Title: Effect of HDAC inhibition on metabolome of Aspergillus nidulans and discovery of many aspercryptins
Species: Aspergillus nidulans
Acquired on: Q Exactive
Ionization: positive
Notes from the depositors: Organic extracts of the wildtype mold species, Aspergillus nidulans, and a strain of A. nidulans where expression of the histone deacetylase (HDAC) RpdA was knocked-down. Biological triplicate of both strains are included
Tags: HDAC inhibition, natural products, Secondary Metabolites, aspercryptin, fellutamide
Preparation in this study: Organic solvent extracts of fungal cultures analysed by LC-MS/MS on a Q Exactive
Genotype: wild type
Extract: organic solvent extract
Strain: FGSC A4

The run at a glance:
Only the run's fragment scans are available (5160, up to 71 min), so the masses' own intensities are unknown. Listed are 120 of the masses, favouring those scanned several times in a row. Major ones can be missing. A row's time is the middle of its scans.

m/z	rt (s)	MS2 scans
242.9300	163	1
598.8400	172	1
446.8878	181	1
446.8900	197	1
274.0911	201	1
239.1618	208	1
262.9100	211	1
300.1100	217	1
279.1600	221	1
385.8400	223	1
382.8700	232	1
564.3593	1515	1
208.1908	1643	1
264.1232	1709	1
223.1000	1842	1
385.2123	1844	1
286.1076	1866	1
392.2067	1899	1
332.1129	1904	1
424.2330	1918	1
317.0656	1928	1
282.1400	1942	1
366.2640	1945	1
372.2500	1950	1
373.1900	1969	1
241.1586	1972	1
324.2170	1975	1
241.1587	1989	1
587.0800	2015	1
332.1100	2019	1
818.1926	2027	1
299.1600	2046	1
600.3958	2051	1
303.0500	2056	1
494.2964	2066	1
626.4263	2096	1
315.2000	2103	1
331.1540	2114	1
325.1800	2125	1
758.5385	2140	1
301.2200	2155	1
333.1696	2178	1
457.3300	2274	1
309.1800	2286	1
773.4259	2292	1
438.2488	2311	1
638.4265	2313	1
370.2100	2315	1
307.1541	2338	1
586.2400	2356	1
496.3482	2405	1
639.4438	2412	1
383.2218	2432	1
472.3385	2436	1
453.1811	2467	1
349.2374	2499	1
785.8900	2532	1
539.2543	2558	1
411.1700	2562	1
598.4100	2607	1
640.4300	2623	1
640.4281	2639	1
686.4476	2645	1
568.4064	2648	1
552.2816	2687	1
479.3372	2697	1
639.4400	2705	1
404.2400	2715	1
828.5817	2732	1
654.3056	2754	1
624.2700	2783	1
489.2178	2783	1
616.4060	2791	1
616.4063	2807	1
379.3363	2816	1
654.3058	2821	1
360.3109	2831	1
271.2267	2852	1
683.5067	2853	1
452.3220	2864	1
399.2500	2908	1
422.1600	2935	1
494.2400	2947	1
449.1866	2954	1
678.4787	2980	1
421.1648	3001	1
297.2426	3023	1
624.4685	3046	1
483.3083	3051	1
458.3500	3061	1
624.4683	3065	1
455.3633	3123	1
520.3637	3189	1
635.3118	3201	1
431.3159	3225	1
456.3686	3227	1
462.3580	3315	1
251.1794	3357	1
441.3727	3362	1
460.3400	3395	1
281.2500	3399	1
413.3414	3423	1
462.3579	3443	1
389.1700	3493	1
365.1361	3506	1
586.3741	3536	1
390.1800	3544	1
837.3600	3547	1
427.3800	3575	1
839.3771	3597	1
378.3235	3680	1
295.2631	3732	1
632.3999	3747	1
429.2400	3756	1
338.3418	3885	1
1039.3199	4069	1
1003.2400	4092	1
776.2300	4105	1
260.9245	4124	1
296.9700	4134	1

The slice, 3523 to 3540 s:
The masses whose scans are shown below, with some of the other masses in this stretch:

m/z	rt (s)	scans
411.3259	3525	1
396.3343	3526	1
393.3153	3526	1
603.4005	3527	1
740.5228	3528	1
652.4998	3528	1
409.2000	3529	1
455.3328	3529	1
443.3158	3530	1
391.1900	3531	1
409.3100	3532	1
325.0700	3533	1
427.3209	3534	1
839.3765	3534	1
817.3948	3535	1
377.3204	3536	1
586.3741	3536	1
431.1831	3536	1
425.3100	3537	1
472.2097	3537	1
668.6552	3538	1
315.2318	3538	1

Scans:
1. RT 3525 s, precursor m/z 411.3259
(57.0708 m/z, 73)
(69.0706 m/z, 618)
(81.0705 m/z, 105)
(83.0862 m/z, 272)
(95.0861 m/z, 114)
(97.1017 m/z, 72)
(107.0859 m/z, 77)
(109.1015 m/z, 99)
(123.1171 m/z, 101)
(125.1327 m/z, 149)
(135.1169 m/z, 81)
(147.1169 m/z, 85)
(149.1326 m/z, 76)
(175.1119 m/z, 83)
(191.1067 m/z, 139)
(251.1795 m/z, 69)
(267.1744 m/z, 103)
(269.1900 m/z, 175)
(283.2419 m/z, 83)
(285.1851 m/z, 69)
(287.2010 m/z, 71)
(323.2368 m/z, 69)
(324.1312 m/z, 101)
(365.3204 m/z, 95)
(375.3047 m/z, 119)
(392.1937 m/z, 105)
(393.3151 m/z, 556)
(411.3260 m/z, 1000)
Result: The ion is C28H43O2+.
Annotated peaks: 57.0708: C4H9+; 69.0706: C5H9+; 81.0705: C6H9+; 83.0862: C6H11+; 95.0861: C7H11+; 97.1017: C7H13+; 107.0859: C8H11+; 109.1015: C8H13+; 123.1171: C9H15+; 125.1327: C9H17+; 135.1169: C10H15+; 147.1169: C11H15+; 149.1326: C11H17+; 175.1119: C12H15O+; 191.1067: C12H15O2+; 251.1795: C19H23+; 267.1744: C19H23O+; 269.1900: C19H25O+; 283.2419: C21H31+; 285.1851: C19H25O2+; 287.2010: C19H27O2+; 323.2368: C23H31O+; 365.3204: C27H41+; 375.3047: C28H39+; 393.3151: C28H41O+; 411.3260: C28H43O2+ precursor

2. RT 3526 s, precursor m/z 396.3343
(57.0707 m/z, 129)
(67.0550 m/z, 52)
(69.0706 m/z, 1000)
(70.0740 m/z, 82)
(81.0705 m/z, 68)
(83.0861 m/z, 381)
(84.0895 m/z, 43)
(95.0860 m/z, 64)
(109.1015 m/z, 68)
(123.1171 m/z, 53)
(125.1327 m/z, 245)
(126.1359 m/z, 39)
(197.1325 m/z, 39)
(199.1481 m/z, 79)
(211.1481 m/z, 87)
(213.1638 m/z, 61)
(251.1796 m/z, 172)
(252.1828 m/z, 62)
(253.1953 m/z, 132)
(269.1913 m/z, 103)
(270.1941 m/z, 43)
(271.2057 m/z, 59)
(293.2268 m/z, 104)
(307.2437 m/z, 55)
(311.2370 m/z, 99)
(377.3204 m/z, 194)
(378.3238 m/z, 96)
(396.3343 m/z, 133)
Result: Fragments with one fitting formula: 125.1327 C9H17+, 123.1171 C9H15+, 109.1015 C8H13+, 95.0860 C7H11+, 83.0861 C6H11+, 81.0705 C6H9+, 69.0706 C5H9+, 67.0550 C5H7+, 57.0707 C4H9+.

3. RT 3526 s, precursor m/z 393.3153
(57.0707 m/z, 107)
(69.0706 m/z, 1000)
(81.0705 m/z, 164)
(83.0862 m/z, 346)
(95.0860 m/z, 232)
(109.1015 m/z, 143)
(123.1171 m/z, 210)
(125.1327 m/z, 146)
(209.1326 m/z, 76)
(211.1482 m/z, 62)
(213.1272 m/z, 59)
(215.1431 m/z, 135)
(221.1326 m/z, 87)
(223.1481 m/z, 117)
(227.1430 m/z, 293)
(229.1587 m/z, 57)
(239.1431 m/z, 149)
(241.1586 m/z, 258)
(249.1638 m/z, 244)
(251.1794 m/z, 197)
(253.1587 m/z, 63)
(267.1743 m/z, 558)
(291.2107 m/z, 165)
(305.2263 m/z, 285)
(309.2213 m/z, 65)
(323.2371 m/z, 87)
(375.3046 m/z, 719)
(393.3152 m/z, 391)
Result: The ion is C28H41O+.
Annotated peaks: 57.0707: C4H9+; 69.0706: C5H9+; 81.0705: C6H9+; 83.0862: C6H11+; 95.0860: C7H11+; 109.1015: C8H13+; 123.1171: C9H15+; 125.1327: C9H17+; 209.1326: C16H17+; 211.1482: C16H19+; 213.1272: C15H17O+; 215.1431: C15H19O+; 221.1326: C17H17+; 223.1481: C17H19+; 227.1430: C16H19O+; 229.1587: C16H21O+; 239.1431: C17H19O+; 241.1586: C17H21O+; 249.1638: C19H21+; 251.1794: C19H23+; 253.1587: C18H21O+; 267.1743: C19H23O+; 291.2107: C22H27+; 305.2263: C23H29+; 309.2213: C22H29O+; 323.2371: C23H31O+; 375.3046: C28H39+; 393.3152: C28H41O+ precursor

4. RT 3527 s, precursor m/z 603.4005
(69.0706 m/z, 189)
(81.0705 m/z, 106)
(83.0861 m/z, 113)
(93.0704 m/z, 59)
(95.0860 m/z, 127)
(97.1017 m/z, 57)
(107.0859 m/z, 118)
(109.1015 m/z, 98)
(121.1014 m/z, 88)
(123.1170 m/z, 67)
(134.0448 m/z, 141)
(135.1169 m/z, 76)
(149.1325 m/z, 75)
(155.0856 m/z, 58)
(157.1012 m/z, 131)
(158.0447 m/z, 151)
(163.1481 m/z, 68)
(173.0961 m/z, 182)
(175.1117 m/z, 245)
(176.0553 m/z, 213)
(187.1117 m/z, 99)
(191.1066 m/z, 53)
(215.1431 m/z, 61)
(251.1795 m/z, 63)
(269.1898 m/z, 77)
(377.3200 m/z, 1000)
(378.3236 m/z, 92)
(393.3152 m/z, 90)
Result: Formula candidates: C34H55N2O7+, score 0.53. Assuming C34H55N2O7+: assigned product ions: 393.3152 C28H41O+, 377.3200 C28H41+, 269.1898 C19H25O+, 251.1795 C19H23+, 215.1431 C15H19O+, 191.1066 C12H15O2+, 187.1117 C13H15O+, 176.0553 C6H10NO5+, 175.1117 C12H15O+, 173.0961 C12H13O+, 163.1481 C12H19+, 158.0447 C6H8NO4+, 157.1012 C12H13+, 155.0856 C12H11+, 149.1325 C11H17+, 135.1169 C10H15+, 134.0448 C4H8NO4+, 123.1170 C9H15+, 121.1014 C9H13+, 109.1015 C8H13+, 107.0859 C8H11+, 97.1017 C7H13+, 95.0860 C7H11+, 93.0704 C7H9+, 83.0861 C6H11+, 81.0705 C6H9+, 69.0706 C5H9+.

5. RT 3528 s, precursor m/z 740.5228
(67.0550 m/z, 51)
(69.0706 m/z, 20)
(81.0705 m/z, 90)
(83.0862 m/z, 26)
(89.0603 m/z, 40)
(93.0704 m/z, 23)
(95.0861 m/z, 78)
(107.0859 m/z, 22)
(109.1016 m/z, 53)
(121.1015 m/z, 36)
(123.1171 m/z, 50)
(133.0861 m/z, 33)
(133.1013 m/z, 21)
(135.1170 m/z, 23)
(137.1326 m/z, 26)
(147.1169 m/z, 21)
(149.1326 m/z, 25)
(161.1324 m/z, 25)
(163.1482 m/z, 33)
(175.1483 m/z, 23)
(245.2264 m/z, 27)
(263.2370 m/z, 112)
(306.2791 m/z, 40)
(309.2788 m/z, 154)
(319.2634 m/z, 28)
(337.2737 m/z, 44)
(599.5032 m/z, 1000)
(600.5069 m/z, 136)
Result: phosphatidylethanolamine; PE 36:4; C41H74NO8P; [M+H]+. Sum composition; the individual chains are not resolved.
Annotated peaks: 67.0550: C5H7+; 81.0705: C6H9+; 95.0861: C7H11+; 109.1016: C8H13+; 123.1171: C9H15+; 263.2370: C18H31O+; 309.2788: C20H37O2+; 337.2737: C21H37O3+; 599.5032: C39H67O4+

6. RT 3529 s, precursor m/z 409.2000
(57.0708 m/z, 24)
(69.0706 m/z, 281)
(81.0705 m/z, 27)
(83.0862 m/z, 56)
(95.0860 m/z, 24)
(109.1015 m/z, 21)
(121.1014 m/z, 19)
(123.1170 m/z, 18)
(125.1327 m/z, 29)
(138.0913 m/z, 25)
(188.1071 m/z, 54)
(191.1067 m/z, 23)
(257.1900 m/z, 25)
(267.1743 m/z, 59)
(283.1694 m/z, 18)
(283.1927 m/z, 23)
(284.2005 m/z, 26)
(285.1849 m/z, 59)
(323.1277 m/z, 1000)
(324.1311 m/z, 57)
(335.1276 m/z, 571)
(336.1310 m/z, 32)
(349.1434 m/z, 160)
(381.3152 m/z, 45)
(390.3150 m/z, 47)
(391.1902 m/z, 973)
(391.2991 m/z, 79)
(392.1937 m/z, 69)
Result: C25H29O5+; most likely C25H28O5 as [M+H]+. No structure assigned.
Annotated peaks: 69.0706: C5H9+; 83.0862: C6H11+; 267.1743: C19H23O+; 285.1849: C19H25O2+; 323.1277: C20H19O4+; 335.1276: C21H19O4+; 349.1434: C22H21O4+; 391.1902: C25H27O4+
Possible structures for C25H28O5 [M+H]+ (probability): C=C(C)C1COc2c(C)cc3oc4c(CCC(C)C)ccc(O)c4c(=O)c3c2C1O (in silico): 0.07; Emericellin, CC(C)=CCOc1c(C)cc2oc3c(CC=C(C)C)ccc(O)c3c(=O)c2c1CO: 0.05; something else: 0.88

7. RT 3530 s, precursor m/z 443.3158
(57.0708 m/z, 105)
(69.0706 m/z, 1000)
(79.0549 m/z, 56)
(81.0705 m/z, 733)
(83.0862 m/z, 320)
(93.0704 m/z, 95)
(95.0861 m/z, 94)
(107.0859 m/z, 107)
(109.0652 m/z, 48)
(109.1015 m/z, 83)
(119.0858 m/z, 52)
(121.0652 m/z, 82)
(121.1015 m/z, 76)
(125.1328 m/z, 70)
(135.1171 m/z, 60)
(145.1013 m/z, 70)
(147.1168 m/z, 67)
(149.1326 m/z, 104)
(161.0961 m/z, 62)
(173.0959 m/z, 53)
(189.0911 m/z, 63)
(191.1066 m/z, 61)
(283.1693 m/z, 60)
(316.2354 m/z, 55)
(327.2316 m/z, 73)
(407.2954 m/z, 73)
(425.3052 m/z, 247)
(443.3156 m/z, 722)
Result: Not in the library, but it fragments like Ergosterol peroxide (CC(C)C(C)C=CC(C)C1CCC2C1(C)CCC1C23C=CC2(CC(O)CCC12C)OO3) offset by +13.9793 = +O -H2. Formula C28H42O4, [M+H]+. The scaffold is a hypothesis.
Annotated peaks: 57.0708: C4H9+; 69.0706: C5H9+; 79.0549: C6H7+; 81.0705: C6H9+; 83.0862: C6H11+; 93.0704: C7H9+; 95.0861: C7H11+; 107.0859: C8H11+; 109.0652: C7H9O+; 109.1015: C8H13+; 119.0858: C9H11+; 121.0652: C8H9O+; 121.1015: C9H13+; 135.1171: C10H15+; 145.1013: C11H13+; 147.1168: C11H15+; 149.1326: C11H17+; 161.0961: C11H13O+; 173.0959: C12H13O+; 189.0911: C12H13O2+; 191.1066: C12H15O2+; 283.1693: C19H23O2+; 407.2954: C28H39O2+; 425.3052: C28H41O3+; 443.3156: C28H43O4+ precursor

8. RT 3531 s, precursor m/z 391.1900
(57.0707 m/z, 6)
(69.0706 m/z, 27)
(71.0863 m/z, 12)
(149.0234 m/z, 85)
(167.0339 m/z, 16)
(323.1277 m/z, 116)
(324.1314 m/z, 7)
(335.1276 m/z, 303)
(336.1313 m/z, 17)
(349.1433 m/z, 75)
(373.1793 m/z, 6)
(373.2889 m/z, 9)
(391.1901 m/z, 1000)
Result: Best ion formula, uncertain: C25H27O4+.
Annotated peaks: 69.0706: C5H9+; 149.0234: C8H5O3+; 167.0339: C8H7O4+; 323.1277: C20H19O4+; 335.1276: C21H19O4+; 349.1433: C22H21O4+; 391.1901: C25H27O4+ precursor

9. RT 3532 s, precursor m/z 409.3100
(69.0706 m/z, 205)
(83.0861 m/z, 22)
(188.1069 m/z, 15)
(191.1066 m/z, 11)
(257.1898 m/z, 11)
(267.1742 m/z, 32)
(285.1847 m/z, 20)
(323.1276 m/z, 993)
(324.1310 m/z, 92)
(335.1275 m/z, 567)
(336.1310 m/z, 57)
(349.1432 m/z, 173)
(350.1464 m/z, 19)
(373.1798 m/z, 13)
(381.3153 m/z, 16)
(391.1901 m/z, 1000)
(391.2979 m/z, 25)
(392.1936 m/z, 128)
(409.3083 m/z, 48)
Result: The ion is C28H41O2+. Another ion of the same compound would help confirm this. Much of the strong signal is not assigned to this ion.

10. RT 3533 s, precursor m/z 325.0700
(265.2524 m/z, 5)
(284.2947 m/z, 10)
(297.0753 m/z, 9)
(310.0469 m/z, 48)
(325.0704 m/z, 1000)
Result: Tentatively Sterigmatocystin, COc1cc2c(c3oc4cccc(O)c4c(=O)c13)C1C=COC1O2 or a related isomer (C18H12O6, [M+H]+).
Annotated peaks: 310.0469: C17H10O6+•; 325.0704: C18H13O6+ precursor
Possible structures for C18H12O6 [M+H]+ (probability): Sterigmatocystin, COc1cc2c(c3oc4cccc(O)c4c(=O)c13)C1C=COC1O2: 0.49; something else: 0.51

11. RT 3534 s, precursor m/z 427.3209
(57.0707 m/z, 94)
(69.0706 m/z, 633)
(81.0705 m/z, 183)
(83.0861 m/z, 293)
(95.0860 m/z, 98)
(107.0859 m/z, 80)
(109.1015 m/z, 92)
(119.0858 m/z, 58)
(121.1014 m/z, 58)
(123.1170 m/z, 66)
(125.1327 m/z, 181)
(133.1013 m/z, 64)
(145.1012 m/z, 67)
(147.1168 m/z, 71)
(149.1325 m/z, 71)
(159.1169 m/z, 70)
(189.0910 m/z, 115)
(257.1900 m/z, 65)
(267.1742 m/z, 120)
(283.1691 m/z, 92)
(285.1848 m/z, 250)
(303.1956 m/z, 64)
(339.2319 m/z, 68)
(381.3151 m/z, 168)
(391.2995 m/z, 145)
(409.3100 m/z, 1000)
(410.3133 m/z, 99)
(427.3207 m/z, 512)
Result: The ion is C28H43O3+. Class: Steroids and steroid derivatives.
Annotated peaks: 57.0707: C4H9+; 69.0706: C5H9+; 81.0705: C6H9+; 83.0861: C6H11+; 95.0860: C7H11+; 107.0859: C8H11+; 109.1015: C8H13+; 119.0858: C9H11+; 121.1014: C9H13+; 123.1170: C9H15+; 125.1327: C9H17+; 133.1013: C10H13+; 145.1012: C11H13+; 147.1168: C11H15+; 149.1325: C11H17+; 159.1169: C12H15+; 189.0910: C12H13O2+; 257.1900: C18H25O+; 267.1742: C19H23O+; 283.1691: C19H23O2+; 285.1848: C19H25O2+; 303.1956: C19H27O3+; 339.2319: C23H31O2+; 381.3151: C27H41O+; 391.2995: C28H39O+; 409.3100: C28H41O2+; 427.3207: C28H43O3+ precursor

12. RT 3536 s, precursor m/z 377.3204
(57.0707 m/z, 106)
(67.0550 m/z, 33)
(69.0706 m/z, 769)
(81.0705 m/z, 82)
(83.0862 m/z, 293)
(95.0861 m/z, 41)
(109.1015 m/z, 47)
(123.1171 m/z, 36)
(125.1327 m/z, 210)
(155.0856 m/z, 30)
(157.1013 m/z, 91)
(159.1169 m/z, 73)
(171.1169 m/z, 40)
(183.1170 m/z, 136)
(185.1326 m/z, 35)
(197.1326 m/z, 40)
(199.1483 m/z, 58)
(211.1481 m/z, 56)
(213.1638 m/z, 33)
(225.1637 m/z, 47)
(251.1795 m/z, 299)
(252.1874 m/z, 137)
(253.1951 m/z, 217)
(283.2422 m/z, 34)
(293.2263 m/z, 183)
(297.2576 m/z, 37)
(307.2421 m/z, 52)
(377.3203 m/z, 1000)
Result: The ion is C28H41+.
Annotated peaks: 57.0707: C4H9+; 67.0550: C5H7+; 69.0706: C5H9+; 81.0705: C6H9+; 83.0862: C6H11+; 95.0861: C7H11+; 109.1015: C8H13+; 123.1171: C9H15+; 125.1327: C9H17+; 157.1013: C12H13+; 159.1169: C12H15+; 171.1169: C13H15+; 183.1170: C14H15+; 185.1326: C14H17+; 197.1326: C15H17+; 199.1483: C15H19+; 211.1481: C16H19+; 213.1638: C16H21+; 225.1637: C17H21+; 251.1795: C19H23+; 252.1874: C19H24+•; 253.1951: C19H25+; 283.2422: C21H31+; 293.2263: C22H29+; 297.2576: C22H33+; 307.2421: C23H31+; 377.3203: C28H41+ precursor

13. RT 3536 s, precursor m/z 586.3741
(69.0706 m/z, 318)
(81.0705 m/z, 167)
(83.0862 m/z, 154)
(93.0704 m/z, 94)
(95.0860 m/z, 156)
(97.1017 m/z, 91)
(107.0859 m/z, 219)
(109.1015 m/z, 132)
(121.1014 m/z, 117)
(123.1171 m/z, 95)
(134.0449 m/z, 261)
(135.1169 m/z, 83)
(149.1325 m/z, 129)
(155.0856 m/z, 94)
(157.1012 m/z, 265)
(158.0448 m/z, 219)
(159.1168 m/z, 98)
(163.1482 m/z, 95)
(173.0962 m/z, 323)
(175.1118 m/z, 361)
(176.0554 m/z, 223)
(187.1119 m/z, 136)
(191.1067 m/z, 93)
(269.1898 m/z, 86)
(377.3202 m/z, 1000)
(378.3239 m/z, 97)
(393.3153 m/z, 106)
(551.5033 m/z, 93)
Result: C34H52NO7+; most likely C34H51NO7 as [M+H]+. No structure assigned.
Annotated peaks: 69.0706: C5H9+; 81.0705: C6H9+; 83.0862: C6H11+; 93.0704: C7H9+; 95.0860: C7H11+; 97.1017: C7H13+; 107.0859: C8H11+; 109.1015: C8H13+; 121.1014: C9H13+; 123.1171: C9H15+; 134.0449: C4H8NO4+; 135.1169: C10H15+; 149.1325: C11H17+; 155.0856: C12H11+; 157.1012: C12H13+; 158.0448: C6H8NO4+; 159.1168: C12H15+; 163.1482: C12H19+; 173.0962: C12H13O+; 175.1118: C12H15O+; 176.0554: C6H10NO5+; 187.1119: C13H15O+; 191.1067: C12H15O2+; 269.1898: C19H25O+; 377.3202: C28H41+; 393.3153: C28H41O+

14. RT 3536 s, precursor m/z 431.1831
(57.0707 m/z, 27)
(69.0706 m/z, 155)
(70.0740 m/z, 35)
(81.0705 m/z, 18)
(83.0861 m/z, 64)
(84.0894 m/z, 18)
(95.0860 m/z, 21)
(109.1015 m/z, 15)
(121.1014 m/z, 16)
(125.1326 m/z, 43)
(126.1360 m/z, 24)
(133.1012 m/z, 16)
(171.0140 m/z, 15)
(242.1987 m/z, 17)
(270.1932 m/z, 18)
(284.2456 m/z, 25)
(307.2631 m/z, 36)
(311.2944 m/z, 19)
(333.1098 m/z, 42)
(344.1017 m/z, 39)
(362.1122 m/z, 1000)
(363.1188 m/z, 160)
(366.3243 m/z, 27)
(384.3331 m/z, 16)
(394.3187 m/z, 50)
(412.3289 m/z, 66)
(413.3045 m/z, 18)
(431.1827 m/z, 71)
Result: C25H28NaO5+; most likely C25H28O5 as [M+Na]+. No structure assigned.
Annotated peaks: 69.0706: C5H9+; 83.0861: C6H11+; 125.1326: C9H17+; 333.1098: C19H18NaO4+; 362.1122: C20H19NaO5+•; 431.1827: C25H28NaO5+ precursor
Possible structures for C25H28O5 [M+Na]+ (probability): Emericellin, CC(C)=CCOc1c(C)cc2oc3c(CC=C(C)C)ccc(O)c3c(=O)c2c1CO: 0.10; Tenellone D, CC(C)=CCOc1cc(C)cc(C(=O)c2c(CC=C(C)C)ccc(O)c2C=O)c1O: 0.10; Tenellone M, CC(C)=CCOc1cc(C)c2c(c1O)C(=O)c1c(CC=C(C)C)ccc(O)c1CO2: 0.07; Isoemericellin, CC(C)=CCOc1c(C)cc2oc3ccc(CC=C(C)C)c(O)c3c(=O)c2c1CO: 0.07; CC(C)=CCC12CC=C(C)COc3cccc(CO)c3C(O)=C(C(=O)C=C1C)C2=O: 0.03; something else: 0.63

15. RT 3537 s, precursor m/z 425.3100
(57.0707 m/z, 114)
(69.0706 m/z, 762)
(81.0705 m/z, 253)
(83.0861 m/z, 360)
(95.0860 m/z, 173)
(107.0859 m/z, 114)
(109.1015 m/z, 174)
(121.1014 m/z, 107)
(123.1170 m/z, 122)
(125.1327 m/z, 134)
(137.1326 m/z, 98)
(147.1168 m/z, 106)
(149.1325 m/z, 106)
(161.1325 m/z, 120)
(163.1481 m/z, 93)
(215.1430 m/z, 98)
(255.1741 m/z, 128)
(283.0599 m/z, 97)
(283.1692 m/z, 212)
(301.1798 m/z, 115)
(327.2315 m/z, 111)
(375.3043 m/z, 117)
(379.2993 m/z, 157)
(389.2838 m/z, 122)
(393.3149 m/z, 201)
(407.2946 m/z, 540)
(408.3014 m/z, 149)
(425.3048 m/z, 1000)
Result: Fragments with one fitting formula: 163.1481 C12H19+, 161.1325 C12H17+, 149.1325 C11H17+, 147.1168 C11H15+, 137.1326 C10H17+, 125.1327 C9H17+, 123.1170 C9H15+, 121.1014 C9H13+, 109.1015 C8H13+, 107.0859 C8H11+, 95.0860 C7H11+, 83.0861 C6H11+, 81.0705 C6H9+, 69.0706 C5H9+, 57.0707 C4H9+.

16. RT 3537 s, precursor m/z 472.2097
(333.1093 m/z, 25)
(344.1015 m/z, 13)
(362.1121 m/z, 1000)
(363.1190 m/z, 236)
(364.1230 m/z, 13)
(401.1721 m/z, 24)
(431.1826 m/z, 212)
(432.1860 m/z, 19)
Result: The ion is C27H31NNaO5+. Another ion of the same compound would help confirm this.
Annotated peaks: 362.1121: C20H19NaO5+•; 431.1826: C25H28NaO5+

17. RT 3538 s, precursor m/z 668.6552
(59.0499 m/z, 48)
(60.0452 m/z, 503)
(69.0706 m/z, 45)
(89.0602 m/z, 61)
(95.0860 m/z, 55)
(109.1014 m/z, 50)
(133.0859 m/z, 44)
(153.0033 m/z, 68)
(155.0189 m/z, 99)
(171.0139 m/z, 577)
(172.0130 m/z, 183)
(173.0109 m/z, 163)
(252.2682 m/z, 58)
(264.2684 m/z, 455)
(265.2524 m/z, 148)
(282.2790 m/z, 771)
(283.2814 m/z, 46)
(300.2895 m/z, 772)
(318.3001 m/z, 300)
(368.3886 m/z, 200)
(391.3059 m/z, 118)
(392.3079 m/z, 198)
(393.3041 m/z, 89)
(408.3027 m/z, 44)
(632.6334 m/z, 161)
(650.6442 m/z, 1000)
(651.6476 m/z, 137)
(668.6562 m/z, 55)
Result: C42H86NO4+; most likely C42H85NO4 as [M+H]+. No structure assigned.
Annotated peaks: 59.0499: C3H7O+; 60.0452: C2H6NO+; 69.0706: C5H9+; 95.0860: C7H11+; 109.1014: C8H13+; 252.2682: C17H34N+; 264.2684: C18H34N+; 265.2524: C18H33O+; 282.2790: C18H36NO+; 300.2895: C18H38NO2+; 318.3001: C18H40NO3+; 368.3886: C24H50NO+; 632.6334: C42H82NO2+; 650.6442: C42H84NO3+; 668.6562: C42H86NO4+ precursor

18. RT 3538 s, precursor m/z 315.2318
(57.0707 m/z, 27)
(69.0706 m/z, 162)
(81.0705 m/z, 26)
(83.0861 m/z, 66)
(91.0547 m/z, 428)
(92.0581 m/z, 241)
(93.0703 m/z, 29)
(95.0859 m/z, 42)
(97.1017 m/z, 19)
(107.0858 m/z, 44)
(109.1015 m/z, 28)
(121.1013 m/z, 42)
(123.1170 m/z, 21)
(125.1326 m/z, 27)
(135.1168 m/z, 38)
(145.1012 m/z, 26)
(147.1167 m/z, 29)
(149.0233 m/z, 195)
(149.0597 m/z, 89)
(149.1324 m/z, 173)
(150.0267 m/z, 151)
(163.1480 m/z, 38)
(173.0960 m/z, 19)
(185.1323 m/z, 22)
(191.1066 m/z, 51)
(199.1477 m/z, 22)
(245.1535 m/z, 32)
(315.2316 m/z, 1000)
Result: The ion is C21H31O2+.
Annotated peaks: 57.0707: C4H9+; 69.0706: C5H9+; 81.0705: C6H9+; 83.0861: C6H11+; 91.0547: C7H7+; 93.0703: C7H9+; 95.0859: C7H11+; 97.1017: C7H13+; 107.0858: C8H11+; 109.1015: C8H13+; 121.1013: C9H13+; 123.1170: C9H15+; 125.1326: C9H17+; 135.1168: C10H15+; 145.1012: C11H13+; 147.1167: C11H15+; 149.0597: C9H9O2+; 149.1324: C11H17+; 163.1480: C12H19+; 173.0960: C12H13O+; 185.1323: C14H17+; 191.1066: C12H15O2+; 245.1535: C16H21O2+; 315.2316: C21H31O2+ precursor

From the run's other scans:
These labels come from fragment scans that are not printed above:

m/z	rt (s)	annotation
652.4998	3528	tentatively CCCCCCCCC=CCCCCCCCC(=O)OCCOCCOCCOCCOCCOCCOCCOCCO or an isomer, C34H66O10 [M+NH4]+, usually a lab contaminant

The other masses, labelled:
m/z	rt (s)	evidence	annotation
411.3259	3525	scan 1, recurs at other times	C28H43O2+ (perhaps background, or a peak's tail)
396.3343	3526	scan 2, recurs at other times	not assigned (perhaps background, or a peak's tail)
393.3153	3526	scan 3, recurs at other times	C28H41O+ (perhaps background, or a peak's tail)
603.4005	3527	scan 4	not assigned
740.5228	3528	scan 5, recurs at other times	PE 36:4, C41H74NO8P [M+H]+ (perhaps background, or a peak's tail)
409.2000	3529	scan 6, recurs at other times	probably C25H28O5 [M+H]+ (perhaps background, or a peak's tail)
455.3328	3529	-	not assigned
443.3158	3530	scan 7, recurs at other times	probably C28H42O4 [M+H]+ (perhaps background, or a peak's tail)
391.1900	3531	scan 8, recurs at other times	tentatively C25H27O4+ (perhaps background, or a peak's tail)
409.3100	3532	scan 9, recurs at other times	probably C28H41O2+ (the spectrum may be mixed) (perhaps background, or a peak's tail)
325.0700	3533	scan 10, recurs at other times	tentatively Sterigmatocystin or an isomer, C18H12O6 [M+H]+ (perhaps background, or a peak's tail)
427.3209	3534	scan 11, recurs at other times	C28H43O3+ (perhaps background, or a peak's tail)
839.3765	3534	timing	probably [2M+Na]+ of the molecule that gives 431.1831 (C25H28O5)
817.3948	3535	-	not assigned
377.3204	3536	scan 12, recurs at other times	C28H41+ (perhaps background, or a peak's tail)
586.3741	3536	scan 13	probably C34H51NO7 [M+H]+
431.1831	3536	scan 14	probably C25H28O5 [M+Na]+
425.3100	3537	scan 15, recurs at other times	not assigned (perhaps background, or a peak's tail)
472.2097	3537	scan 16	probably C27H31NNaO5+
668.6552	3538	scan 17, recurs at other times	probably C42H85NO4 [M+H]+ (perhaps background, or a peak's tail)
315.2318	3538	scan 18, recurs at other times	C21H31O2+ (perhaps background, or a peak's tail)

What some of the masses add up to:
- At 3536 s, 2 masses probably come from one molecule, C25H28O5: 431.1831 [M+Na]+ and 839.3765 [2M+Na]+.